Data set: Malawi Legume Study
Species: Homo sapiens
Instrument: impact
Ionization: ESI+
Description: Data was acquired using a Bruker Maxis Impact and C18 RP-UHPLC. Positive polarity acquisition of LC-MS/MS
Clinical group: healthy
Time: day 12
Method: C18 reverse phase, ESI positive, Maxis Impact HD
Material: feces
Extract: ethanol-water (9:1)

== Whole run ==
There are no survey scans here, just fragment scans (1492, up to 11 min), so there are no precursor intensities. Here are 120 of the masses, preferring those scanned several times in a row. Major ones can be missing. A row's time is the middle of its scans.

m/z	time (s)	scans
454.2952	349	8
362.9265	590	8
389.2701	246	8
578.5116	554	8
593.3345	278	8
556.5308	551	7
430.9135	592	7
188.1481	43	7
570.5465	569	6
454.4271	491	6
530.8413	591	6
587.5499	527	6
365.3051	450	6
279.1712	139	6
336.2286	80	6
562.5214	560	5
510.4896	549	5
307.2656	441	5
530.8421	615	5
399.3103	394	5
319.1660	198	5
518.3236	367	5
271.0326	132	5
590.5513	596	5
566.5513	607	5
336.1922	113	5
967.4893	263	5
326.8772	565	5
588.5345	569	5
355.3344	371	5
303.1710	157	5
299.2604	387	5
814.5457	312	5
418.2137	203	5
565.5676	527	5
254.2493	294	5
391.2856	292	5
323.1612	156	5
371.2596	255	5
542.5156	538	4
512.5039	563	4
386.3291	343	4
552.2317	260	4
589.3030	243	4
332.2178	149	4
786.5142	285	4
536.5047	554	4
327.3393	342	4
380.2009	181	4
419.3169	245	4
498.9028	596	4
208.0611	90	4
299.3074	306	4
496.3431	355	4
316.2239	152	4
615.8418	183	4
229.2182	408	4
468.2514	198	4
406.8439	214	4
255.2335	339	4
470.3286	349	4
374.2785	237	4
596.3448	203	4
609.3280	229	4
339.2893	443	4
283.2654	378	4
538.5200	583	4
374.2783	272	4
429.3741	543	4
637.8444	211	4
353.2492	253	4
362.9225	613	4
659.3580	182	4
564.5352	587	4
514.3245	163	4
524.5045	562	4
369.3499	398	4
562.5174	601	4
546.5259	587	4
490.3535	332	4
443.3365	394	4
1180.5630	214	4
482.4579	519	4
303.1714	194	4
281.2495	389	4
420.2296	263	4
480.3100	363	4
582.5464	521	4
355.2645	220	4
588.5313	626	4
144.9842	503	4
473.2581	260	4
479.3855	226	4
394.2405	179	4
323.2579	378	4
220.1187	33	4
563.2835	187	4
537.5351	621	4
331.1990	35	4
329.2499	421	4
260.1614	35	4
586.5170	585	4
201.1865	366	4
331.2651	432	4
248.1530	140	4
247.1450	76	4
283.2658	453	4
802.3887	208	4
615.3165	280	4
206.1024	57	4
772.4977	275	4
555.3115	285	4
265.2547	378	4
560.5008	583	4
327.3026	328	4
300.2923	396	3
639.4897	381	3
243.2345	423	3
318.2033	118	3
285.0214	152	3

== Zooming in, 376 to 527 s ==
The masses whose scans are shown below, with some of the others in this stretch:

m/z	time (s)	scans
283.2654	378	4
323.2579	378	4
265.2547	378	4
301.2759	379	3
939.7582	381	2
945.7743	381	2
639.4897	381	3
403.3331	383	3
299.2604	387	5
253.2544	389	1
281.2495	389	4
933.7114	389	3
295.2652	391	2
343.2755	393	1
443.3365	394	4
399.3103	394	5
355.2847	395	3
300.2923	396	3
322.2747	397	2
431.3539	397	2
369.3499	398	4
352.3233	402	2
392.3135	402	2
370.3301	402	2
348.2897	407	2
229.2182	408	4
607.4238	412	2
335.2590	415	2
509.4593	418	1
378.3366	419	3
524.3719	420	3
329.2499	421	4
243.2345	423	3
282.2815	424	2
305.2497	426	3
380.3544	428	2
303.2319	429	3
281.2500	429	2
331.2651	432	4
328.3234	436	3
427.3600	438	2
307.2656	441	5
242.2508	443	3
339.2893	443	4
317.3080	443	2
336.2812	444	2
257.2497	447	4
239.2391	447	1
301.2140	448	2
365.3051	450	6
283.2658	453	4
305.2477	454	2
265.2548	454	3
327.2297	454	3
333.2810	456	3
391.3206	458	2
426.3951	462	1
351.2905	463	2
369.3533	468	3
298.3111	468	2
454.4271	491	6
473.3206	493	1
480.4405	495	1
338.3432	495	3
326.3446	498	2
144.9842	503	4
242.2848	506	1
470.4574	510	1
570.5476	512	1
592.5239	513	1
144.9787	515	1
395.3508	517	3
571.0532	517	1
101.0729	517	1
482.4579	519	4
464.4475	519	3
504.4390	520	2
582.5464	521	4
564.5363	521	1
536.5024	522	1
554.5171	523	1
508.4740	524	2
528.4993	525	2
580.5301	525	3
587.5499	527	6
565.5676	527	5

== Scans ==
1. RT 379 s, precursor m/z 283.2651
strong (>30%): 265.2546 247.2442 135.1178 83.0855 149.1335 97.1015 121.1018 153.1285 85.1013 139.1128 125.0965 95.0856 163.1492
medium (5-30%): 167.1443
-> Composition C18H35O2+; not identified further.
Peak assignments:
265.2546 C18H33O+ (H2O lost)
247.2442 C18H31+ (2 H2O lost)
167.1443 C11H19O+ (C7H16O lost)
153.1285 C10H17O+ (C8H18O lost)
149.1335 C11H17+
139.1128 C9H15O+ (C9H20O lost)
135.1178 C10H15+
125.0965 C8H13O+ (C10H22O lost)
121.1018 C9H13+
97.1015 C7H13+ (C11H22O2 lost)
95.0856 C7H11+ (C11H24O2 lost)
85.1013 C6H13+ (C12H22O2 lost)
83.0855 C6H11+

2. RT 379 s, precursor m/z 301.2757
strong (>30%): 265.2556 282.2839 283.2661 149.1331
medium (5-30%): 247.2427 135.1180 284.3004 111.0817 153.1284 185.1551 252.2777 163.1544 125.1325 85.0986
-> Composition C18H37O3+; not identified further. Likely class: Fatty Acyls.
Peak assignments:
283.2661 C18H35O2+ (H2O lost)
265.2556 C18H33O+ (2 H2O lost)
247.2427 C18H31+ (3 H2O lost)
185.1551 C11H21O2+ (C7H16O lost)
153.1284 C10H17O+
149.1331 C11H17+
135.1180 C10H15+
125.1325 C9H17+ (C9H20O3 lost)
111.0817 C7H11O+
Possible structures for C18H36O3 [M+H]+ (probability):
0.08 10(S)-Hydroxyoctadecanoic acid, CCCCCCCCC(O)CCCCCCCCC(=O)O
0.06 9-hydroxy-octadecanoate, CCCCCCCCCC(O)CCCCCCCC(=O)O
0.05 7-hydroxyoctadecanoic acid, CCCCCCCCCCCC(O)CCCCCC(=O)O
0.04 13-hydroxy-octadecanoate, CCCCCC(O)CCCCCCCCCCCC(=O)O
0.77 not listed

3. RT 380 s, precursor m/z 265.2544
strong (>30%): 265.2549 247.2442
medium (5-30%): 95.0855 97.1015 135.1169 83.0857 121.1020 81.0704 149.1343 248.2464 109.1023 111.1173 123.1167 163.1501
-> Composition C18H33O+; not identified further.
Peak assignments:
265.2549 C18H33O+ precursor
247.2442 C18H31+ (H2O lost)
163.1501 C12H19+ (C6H14O lost)
149.1343 C11H17+ (C7H16O lost)
135.1169 C10H15+ (C8H18O lost)
123.1167 C9H15+ (C9H18O lost)
121.1020 C9H13+ (C9H20O lost)
111.1173 C8H15+ (C10H18O lost)
109.1023 C8H13+ (C10H20O lost)
97.1015 C7H13+ (C11H20O lost)
95.0855 C7H11+ (C11H22O lost)
83.0857 C6H11+ (C12H22O lost)
81.0704 C6H9+ (C12H24O lost)

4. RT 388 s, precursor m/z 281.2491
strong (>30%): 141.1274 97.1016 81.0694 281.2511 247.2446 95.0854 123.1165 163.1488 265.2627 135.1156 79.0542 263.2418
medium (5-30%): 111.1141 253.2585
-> Composition C18H33O2+; not identified further.
Peak assignments:
281.2511 C18H33O2+ precursor
163.1488 C12H19+ (C6H14O2 lost)
141.1274 C9H17O+ (C9H16O lost)
123.1165 C9H15+ (C9H18O2 lost)
97.1016 C7H13+ (C11H20O2 lost)
95.0854 C7H11+ (C11H22O2 lost)
81.0694 C6H9+
79.0542 C6H7+

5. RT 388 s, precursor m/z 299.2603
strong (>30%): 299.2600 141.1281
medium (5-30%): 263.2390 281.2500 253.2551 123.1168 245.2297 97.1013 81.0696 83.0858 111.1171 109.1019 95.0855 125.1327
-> Composition C18H35O3+; not identified further.
Peak assignments:
299.2600 C18H35O3+ precursor
281.2500 C18H33O2+ (H2O lost)
263.2390 C18H31O+ (2 H2O lost)
253.2551 C17H33O+ (CH2O2 lost)
245.2297 C18H29+ (3 H2O lost)
141.1281 C9H17O+ (C9H18O2 lost)
125.1327 C9H17+ (C9H18O3 lost)
123.1168 C9H15+ (C9H20O3 lost)
111.1171 C8H15+ (C10H20O3 lost)
109.1019 C8H13+ (C10H22O3 lost)
97.1013 C7H13+
95.0855 C7H11+
83.0858 C6H11+
81.0696 C6H9+

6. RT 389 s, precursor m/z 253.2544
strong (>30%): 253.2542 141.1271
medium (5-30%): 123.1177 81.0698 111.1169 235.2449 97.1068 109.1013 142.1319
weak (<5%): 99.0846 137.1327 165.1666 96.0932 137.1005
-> Composition C17H33O+; not identified further.
Peak assignments:
253.2542 C17H33O+ precursor
235.2449 C17H31+ (H2O lost)
141.1271 C9H17O+ (C8H16 lost)
137.1327 C10H17+ (C7H16O lost)
123.1177 C9H15+ (C8H18O lost)
111.1169 C8H15+ (C9H18O lost)
109.1013 C8H13+ (C9H20O lost)
81.0698 C6H9+ (C11H24O lost)

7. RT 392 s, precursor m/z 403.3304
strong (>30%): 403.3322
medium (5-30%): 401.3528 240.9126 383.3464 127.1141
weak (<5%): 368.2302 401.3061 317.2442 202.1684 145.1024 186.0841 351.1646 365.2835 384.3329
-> Small ions: 145.1024 C11H13+.

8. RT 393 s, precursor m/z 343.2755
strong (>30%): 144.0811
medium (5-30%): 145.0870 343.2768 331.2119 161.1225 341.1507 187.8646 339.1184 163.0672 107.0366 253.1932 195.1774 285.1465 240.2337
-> C22H35N2O+; most likely C22H34N2O as [M+H]+. No structure assigned.
Peak assignments:
343.2768 C22H35N2O+ precursor
240.2337 C15H30NO+ (C7H5N lost)
144.0811 C10H10N+ (C12H25NO lost)
Possible structures for C22H34N2O [M+H]+ (probability):
0.09 tryptamine-C12:0, CCCCCCCCCCCC(=O)NCCc1c[nH]c2ccccc12 (in silico)
0.91 not listed

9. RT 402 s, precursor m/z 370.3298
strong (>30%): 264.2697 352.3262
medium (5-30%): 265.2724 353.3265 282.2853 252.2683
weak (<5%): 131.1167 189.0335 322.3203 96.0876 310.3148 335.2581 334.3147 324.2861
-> Best ion formula, uncertain: C22H44NO3+.
Peak assignments:
264.2697 C18H34N+ (C4H10O3 lost)
252.2683 C17H34N+ (C5H10O3 lost)

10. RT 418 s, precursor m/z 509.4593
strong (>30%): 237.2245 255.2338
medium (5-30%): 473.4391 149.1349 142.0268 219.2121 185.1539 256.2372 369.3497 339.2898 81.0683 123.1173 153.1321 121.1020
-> Composition C32H61O4+; not identified further.
Peak assignments:
473.4391 C32H57O2+ (2 H2O lost)
339.2898 C21H39O3+ (C11H22O lost)
255.2338 C16H31O2+
237.2245 C16H29O+
219.2121 C16H27+
185.1539 C11H21O2+
123.1173 C9H15+
121.1020 C9H13+

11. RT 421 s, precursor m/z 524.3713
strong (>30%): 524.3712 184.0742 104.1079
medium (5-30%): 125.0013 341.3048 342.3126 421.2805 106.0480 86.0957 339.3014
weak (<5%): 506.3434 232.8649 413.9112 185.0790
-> LPC 18:0, C26H54NO7P, [M+H]+; lysophosphatidylcholine by its class-specific fragments.
Peak assignments:
524.3712 C26H55NO7P+ precursor
341.3048 C21H41O3+ (C5H14NO4P lost)
184.0742 C5H15NO4P+
125.0013 C2H6O4P+
104.1079 C5H14NO+
86.0957 C5H12N+

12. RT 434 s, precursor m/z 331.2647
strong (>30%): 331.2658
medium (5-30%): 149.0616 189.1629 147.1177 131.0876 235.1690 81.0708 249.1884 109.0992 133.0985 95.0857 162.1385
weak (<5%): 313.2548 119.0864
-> Composition C22H35O2+; not identified further.
Peak assignments:
331.2658 C22H35O2+ precursor
313.2548 C22H33O+ (H2O lost)
249.1884 C16H25O2+ (C6H10 lost)
235.1690 C15H23O2+ (C7H12 lost)
189.1629 C14H21+ (C8H14O2 lost)
149.0616 C9H9O2+ (C13H26 lost)
147.1177 C11H15+ (C11H20O2 lost)
131.0876 C10H11+
119.0864 C9H11+
95.0857 C7H11+
81.0708 C6H9+

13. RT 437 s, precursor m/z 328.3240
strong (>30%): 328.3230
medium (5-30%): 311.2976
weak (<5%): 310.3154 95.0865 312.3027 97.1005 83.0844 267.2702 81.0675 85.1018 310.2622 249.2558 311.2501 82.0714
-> Composition C20H42NO2+; not identified further.
Peak assignments:
328.3230 C20H42NO2+ precursor
311.2976 C20H39O2+ (NH3 lost)
267.2702 C18H35O+ (C2H7NO lost)
97.1005 C7H13+
95.0865 C7H11+
85.1018 C6H13+
83.0844 C6H11+

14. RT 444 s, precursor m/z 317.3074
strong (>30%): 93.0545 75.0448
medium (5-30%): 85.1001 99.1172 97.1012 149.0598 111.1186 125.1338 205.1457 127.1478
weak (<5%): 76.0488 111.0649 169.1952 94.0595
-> Lipid MG O-16:0 (C19H40O3, [M+H]+); chains and positions are not fixed.
Peak assignments:
169.1952 C12H25+ (C7H16O3 lost)
127.1478 C9H19+ (C10H22O3 lost)
125.1338 C9H17+
111.1186 C8H15+
99.1172 C7H15+
97.1012 C7H13+
93.0545 C3H9O3+
85.1001 C6H13+
75.0448 C3H7O2+

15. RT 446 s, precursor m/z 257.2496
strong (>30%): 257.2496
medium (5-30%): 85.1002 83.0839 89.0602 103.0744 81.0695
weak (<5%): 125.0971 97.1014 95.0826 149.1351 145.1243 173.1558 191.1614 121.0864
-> Composition C16H33O2+; not identified further.
Peak assignments:
257.2496 C16H33O2+ precursor
173.1558 C10H21O2+ (C6H12 lost)
145.1243 C8H17O2+ (C8H16 lost)
125.0971 C8H13O+
103.0744 C5H11O2+ (C11H22 lost)
97.1014 C7H13+ (C9H20O2 lost)
85.1002 C6H13+ (C10H20O2 lost)
81.0695 C6H9+
Possible structures for C16H32O2 [M+H]+ (probability):
0.25 Methyl pentadecanoate, CCCCCCCCCCCCCCC(=O)OC
0.03 Tetradecyl acetate, CCCCCCCCCCCCCCOC(C)=O
0.72 not listed

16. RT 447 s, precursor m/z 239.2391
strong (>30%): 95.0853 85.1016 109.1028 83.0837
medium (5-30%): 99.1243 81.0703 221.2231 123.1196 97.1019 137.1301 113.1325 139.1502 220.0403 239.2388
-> Composition C16H31O+; not identified further.
Peak assignments:
239.2388 C16H31O+ precursor
139.1502 C10H19+ (C6H12O lost)
113.1325 C8H17+ (C8H14O lost)
109.1028 C8H13+ (C8H18O lost)
97.1019 C7H13+ (C9H18O lost)
95.0853 C7H11+ (C9H20O lost)
85.1016 C6H13+ (C10H18O lost)
81.0703 C6H9+ (C10H22O lost)

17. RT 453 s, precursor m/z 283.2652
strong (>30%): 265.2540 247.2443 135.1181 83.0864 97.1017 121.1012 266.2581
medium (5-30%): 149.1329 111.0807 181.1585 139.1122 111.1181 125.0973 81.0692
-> Composition C18H35O2+; not identified further.
Peak assignments:
265.2540 C18H33O+ (H2O lost)
247.2443 C18H31+ (2 H2O lost)
181.1585 C12H21O+ (C6H14O lost)
149.1329 C11H17+
139.1122 C9H15O+ (C9H20O lost)
135.1181 C10H15+
125.0973 C8H13O+ (C10H22O lost)
121.1012 C9H13+
111.1181 C8H15+ (C10H20O2 lost)
111.0807 C7H11O+ (C11H24O lost)
97.1017 C7H13+ (C11H22O2 lost)
83.0864 C6H11+
81.0692 C6H9+

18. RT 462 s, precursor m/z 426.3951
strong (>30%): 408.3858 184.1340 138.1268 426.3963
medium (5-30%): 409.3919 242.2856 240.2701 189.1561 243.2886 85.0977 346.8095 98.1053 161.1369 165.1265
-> C26H52NO3+; most likely C26H51NO3 as [M+H]+. No structure assigned.
Peak assignments:
426.3963 C26H52NO3+ precursor
408.3858 C26H50NO2+ (H2O lost)
242.2856 C16H36N+ (C10H16O3 lost)
240.2701 C16H34N+ (C10H18O3 lost)
184.1340 C10H18NO2+
138.1268 C9H16N+
Possible structures for C26H51NO3 [M+H]+ (probability):
0.18 CCCCCCCCCCCCCCCCNC(=O)CCCCCCCCC(=O)O (in silico)
0.82 not listed

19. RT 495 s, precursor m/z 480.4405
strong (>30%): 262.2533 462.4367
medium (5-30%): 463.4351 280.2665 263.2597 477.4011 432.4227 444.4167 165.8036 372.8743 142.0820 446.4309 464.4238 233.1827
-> A weak lead: Cer 30:2;O2, C30H57NO3, [M+H]+. This scan alone may not settle the call.
Peak assignments:
462.4367 C30H56NO2+ (H2O lost)
432.4227 C29H54NO+ (CH4O2 lost)
280.2665 C18H34NO+
262.2533 C18H32N+

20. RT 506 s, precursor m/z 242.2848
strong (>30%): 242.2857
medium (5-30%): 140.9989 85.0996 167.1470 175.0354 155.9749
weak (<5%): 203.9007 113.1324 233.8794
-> Composition C16H36N+; not identified further.

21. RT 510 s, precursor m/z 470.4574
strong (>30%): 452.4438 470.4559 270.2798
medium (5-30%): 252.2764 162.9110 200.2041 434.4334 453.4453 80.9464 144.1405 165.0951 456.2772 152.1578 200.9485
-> Composition C29H60NO3+; not identified further.

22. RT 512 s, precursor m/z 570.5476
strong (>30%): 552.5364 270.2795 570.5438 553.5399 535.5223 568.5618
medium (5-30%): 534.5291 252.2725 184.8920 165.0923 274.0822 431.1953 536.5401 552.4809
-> Best ion formula, uncertain: C35H72NO4+.
Peak assignments:
570.5438 C35H72NO4+ precursor
552.5364 C35H70NO3+ (H2O lost)
534.5291 C35H68NO2+ (2 H2O lost)
270.2795 C17H36NO+
165.0923 C10H13O2+

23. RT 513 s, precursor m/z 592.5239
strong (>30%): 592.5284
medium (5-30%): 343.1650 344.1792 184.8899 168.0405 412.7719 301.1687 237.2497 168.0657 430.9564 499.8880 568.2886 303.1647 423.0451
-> Best ion formula, uncertain: C35H71NNaO4+. Another ion of the same compound would help confirm this.

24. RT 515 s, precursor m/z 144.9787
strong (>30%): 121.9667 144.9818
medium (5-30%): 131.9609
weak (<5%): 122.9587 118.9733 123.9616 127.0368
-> Reads as inorganic or metal-containing ion. This scan alone may not settle the call.

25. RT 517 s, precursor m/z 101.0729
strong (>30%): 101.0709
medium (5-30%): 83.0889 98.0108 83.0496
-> Best ion formula, uncertain: C4H9N2O+.

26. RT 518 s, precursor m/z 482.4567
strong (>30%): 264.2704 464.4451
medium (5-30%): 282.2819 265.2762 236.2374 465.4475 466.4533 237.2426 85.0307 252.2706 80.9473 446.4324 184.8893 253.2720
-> [M+H]+ of Cer 18:1;O2/12:0, C30H59NO3 (rule-based lipid annotation).
Peak assignments:
464.4451 C30H58NO2+ (H2O lost)
282.2819 C18H36NO+
264.2704 C18H34N+
252.2706 C17H34N+
236.2374 C16H30N+

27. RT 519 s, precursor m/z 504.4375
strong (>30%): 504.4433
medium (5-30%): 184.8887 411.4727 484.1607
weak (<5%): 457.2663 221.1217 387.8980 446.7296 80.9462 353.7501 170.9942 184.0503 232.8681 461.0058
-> Appears at about the same time as scan 26, and the two masses fit one molecule, C30H59NO3, as [M+H]+ there and [M+Na]+ here. That would make the ion C30H59NNaO3+.

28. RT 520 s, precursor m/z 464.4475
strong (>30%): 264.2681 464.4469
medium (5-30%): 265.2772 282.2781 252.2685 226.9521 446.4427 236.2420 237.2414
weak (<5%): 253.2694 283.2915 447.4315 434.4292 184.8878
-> Appears at about the same time as scan 26, and the two masses fit one molecule, C30H59NO3, as [M+H]+ there and [M+H-H2O]+ here. So this ion is probably C30H58NO2+.
Peak assignments:
464.4469 C30H58NO2+ precursor
282.2781 C18H36NO+ (C12H22O lost)
264.2681 C18H34N+
252.2685 C17H34N+

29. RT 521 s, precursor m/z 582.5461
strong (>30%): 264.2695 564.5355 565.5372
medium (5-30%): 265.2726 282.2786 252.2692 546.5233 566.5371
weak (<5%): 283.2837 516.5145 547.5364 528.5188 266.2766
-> C36H72NO4+; most likely C36H71NO4 as [M+H]+. No structure assigned.
Peak assignments:
564.5355 C36H70NO3+ (H2O lost)
546.5233 C36H68NO2+ (2 H2O lost)
282.2786 C18H36NO+
264.2695 C18H34N+
252.2692 C17H34N+

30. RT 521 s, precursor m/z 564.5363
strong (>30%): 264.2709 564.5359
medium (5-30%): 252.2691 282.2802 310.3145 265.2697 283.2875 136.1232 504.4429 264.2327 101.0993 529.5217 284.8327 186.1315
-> Appears at about the same time as scan 29, and together they fit one molecule, C36H71NO4, as [M+H]+ there and [M+H-H2O]+ here. Going by this scan only: Level 3: Cer 18:1;O2/18:1 | C36H69NO3 | [M+H]+.
Peak assignments:
564.5359 C36H70NO3+ precursor
310.3145 C20H40NO+
282.2802 C18H36NO+
264.2709 C18H34N+
264.2327 C17H30NO+
252.2691 C17H34N+

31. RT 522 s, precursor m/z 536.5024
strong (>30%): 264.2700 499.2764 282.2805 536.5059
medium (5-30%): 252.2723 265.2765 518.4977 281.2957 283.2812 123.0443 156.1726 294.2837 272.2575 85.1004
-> ceramide; Cer 18:1;O2/16:1; C34H65NO3; [M+H]+.
Peak assignments:
536.5059 C34H66NO3+ precursor
518.4977 C34H64NO2+ (H2O lost)
282.2805 C18H36NO+
272.2575 C16H34NO2+
264.2700 C18H34N+
123.0443 C7H7O2+
85.1004 C6H13+

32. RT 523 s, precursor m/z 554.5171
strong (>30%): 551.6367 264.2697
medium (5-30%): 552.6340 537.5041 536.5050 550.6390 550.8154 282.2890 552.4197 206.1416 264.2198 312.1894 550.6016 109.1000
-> Best ion formula, uncertain: C34H68NO4+. Much of the strong signal is not assigned to this ion.

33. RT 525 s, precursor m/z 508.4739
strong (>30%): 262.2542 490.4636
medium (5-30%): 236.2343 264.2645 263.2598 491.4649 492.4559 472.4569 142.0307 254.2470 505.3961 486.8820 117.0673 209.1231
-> C32H62NO3+; most likely C32H61NO3 as [M+H]+. No structure assigned.
Peak assignments:
490.4636 C32H60NO2+ (H2O lost)
472.4569 C32H58NO+ (2 H2O lost)
262.2542 C18H32N+
254.2470 C16H32NO+

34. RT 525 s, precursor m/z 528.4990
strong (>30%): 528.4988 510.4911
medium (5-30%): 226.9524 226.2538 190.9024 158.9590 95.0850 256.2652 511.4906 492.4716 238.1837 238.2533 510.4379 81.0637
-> Best ion formula, uncertain: C32H66NO4+.

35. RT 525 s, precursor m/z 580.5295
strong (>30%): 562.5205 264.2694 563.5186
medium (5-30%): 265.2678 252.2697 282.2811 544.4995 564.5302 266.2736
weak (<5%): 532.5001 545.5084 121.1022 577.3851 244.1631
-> C36H70NO4+; most likely C36H69NO4 as [M+H]+. No structure assigned.
Peak assignments:
562.5205 C36H68NO3+ (H2O lost)
282.2811 C18H36NO+
264.2694 C18H34N+
252.2697 C17H34N+
121.1022 C9H13+

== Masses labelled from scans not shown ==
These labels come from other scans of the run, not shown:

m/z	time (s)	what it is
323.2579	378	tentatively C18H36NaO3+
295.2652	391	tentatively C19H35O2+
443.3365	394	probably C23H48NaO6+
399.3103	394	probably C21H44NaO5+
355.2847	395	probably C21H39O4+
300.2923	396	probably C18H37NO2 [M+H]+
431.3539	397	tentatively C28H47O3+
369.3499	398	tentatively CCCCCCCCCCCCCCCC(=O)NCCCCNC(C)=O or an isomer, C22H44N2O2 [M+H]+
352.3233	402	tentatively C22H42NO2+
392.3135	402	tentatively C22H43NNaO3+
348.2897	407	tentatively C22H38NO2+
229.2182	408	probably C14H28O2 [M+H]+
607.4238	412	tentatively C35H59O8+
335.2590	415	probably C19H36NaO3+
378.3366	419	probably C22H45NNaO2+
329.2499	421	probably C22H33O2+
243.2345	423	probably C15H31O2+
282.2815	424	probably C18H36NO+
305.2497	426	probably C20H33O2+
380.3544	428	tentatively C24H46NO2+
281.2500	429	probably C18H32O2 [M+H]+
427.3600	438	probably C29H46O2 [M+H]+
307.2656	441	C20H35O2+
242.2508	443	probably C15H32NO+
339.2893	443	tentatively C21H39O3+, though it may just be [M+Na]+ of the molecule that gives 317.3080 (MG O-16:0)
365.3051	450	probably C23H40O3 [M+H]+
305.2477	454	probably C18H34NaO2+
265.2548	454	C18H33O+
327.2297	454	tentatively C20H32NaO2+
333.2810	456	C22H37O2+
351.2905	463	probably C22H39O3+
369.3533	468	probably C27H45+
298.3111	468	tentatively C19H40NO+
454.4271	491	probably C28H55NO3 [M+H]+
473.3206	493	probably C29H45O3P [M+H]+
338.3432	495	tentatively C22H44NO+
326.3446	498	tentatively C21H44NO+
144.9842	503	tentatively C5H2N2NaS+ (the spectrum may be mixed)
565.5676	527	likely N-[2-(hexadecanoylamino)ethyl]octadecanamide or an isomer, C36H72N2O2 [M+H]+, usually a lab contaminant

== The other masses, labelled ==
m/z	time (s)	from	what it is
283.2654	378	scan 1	C18H35O2+
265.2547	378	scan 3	C18H33O+
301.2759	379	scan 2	C18H37O3+
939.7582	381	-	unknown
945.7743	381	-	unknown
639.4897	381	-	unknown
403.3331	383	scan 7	unknown
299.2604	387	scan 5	C18H35O3+
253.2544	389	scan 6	C17H33O+
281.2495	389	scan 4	C18H33O2+
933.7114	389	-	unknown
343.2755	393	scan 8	probably C22H34N2O [M+H]+
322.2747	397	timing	probably [M+Na]+ of the molecule that gives 300.2923 (C18H37NO2)
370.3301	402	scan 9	tentatively C22H44NO3+
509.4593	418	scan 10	C32H61O4+
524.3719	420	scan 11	LPC 18:0, C26H54NO7P [M+H]+
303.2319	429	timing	probably [M+Na]+ of the molecule that gives 281.2500 (C18H32O2)
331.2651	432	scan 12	C22H35O2+
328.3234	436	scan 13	C20H42NO2+
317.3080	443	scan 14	MG O-16:0, C19H40O3 [M+H]+
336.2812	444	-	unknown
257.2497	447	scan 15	C16H33O2+
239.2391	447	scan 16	C16H31O+
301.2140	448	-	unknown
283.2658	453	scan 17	C18H35O2+
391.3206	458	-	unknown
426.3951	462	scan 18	probably C26H51NO3 [M+H]+
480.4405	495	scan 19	tentatively Cer 30:2;O2, C30H57NO3 [M+H]+
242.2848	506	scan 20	probably C16H36N+
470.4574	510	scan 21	probably C29H60NO3+
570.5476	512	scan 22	tentatively C35H72NO4+
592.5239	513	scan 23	tentatively C35H71NNaO4+
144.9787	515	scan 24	probably an inorganic or metal-containing ion
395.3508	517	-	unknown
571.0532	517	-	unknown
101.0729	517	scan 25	tentatively C4H9N2O+
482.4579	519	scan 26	Cer 18:1;O2/12:0, C30H59NO3 [M+H]+
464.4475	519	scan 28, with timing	probably [M+H-H2O]+ of the molecule that gives 482.4579 (Cer 18:1;O2/12:0)
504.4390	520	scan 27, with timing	probably [M+Na]+ of the molecule that gives 482.4579 (Cer 18:1;O2/12:0)
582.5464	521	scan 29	probably C36H71NO4 [M+H]+
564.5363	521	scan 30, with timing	Cer 18:1;O2/18:1, C36H69NO3 [M+H]+, though it may just be [M+H-H2O]+ of the molecule that gives 582.5464 (C36H71NO4)
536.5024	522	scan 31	Cer 18:1;O2/16:1, C34H65NO3 [M+H]+
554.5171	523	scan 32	tentatively C34H68NO4+ (the spectrum may be mixed)
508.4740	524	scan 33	probably C32H61NO3 [M+H]+
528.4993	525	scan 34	tentatively C32H66NO4+
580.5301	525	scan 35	probably C36H69NO4 [M+H]+
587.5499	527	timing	probably [M+Na]+ of the molecule that gives 565.5676 (likely N-[2-(hexadecanoylamino)ethyl]octadecanamide or an isomer), usually a lab contaminant

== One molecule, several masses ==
- At 396 s, 2 masses probably come from one molecule, C18H37NO2: 300.2923 [M+H]+ and 322.2747 [M+Na]+.
- At 429 s, 2 masses probably come from one molecule, C18H32O2: 281.2500 [M+H]+ and 303.2319 [M+Na]+.
- At 519 s, 3 masses probably come from one molecule, Cer 18:1;O2/12:0 (C30H59NO3): 482.4579 [M+H]+, 504.4390 [M+Na]+ and 464.4475 [M+H-H2O]+.
- At 527 s, 2 masses probably come from one molecule, likely N-[2-(hexadecanoylamino)ethyl]octadecanamide or an isomer (C36H72N2O2), usually a lab contaminant: 565.5676 [M+H]+ and 587.5499 [M+Na]+.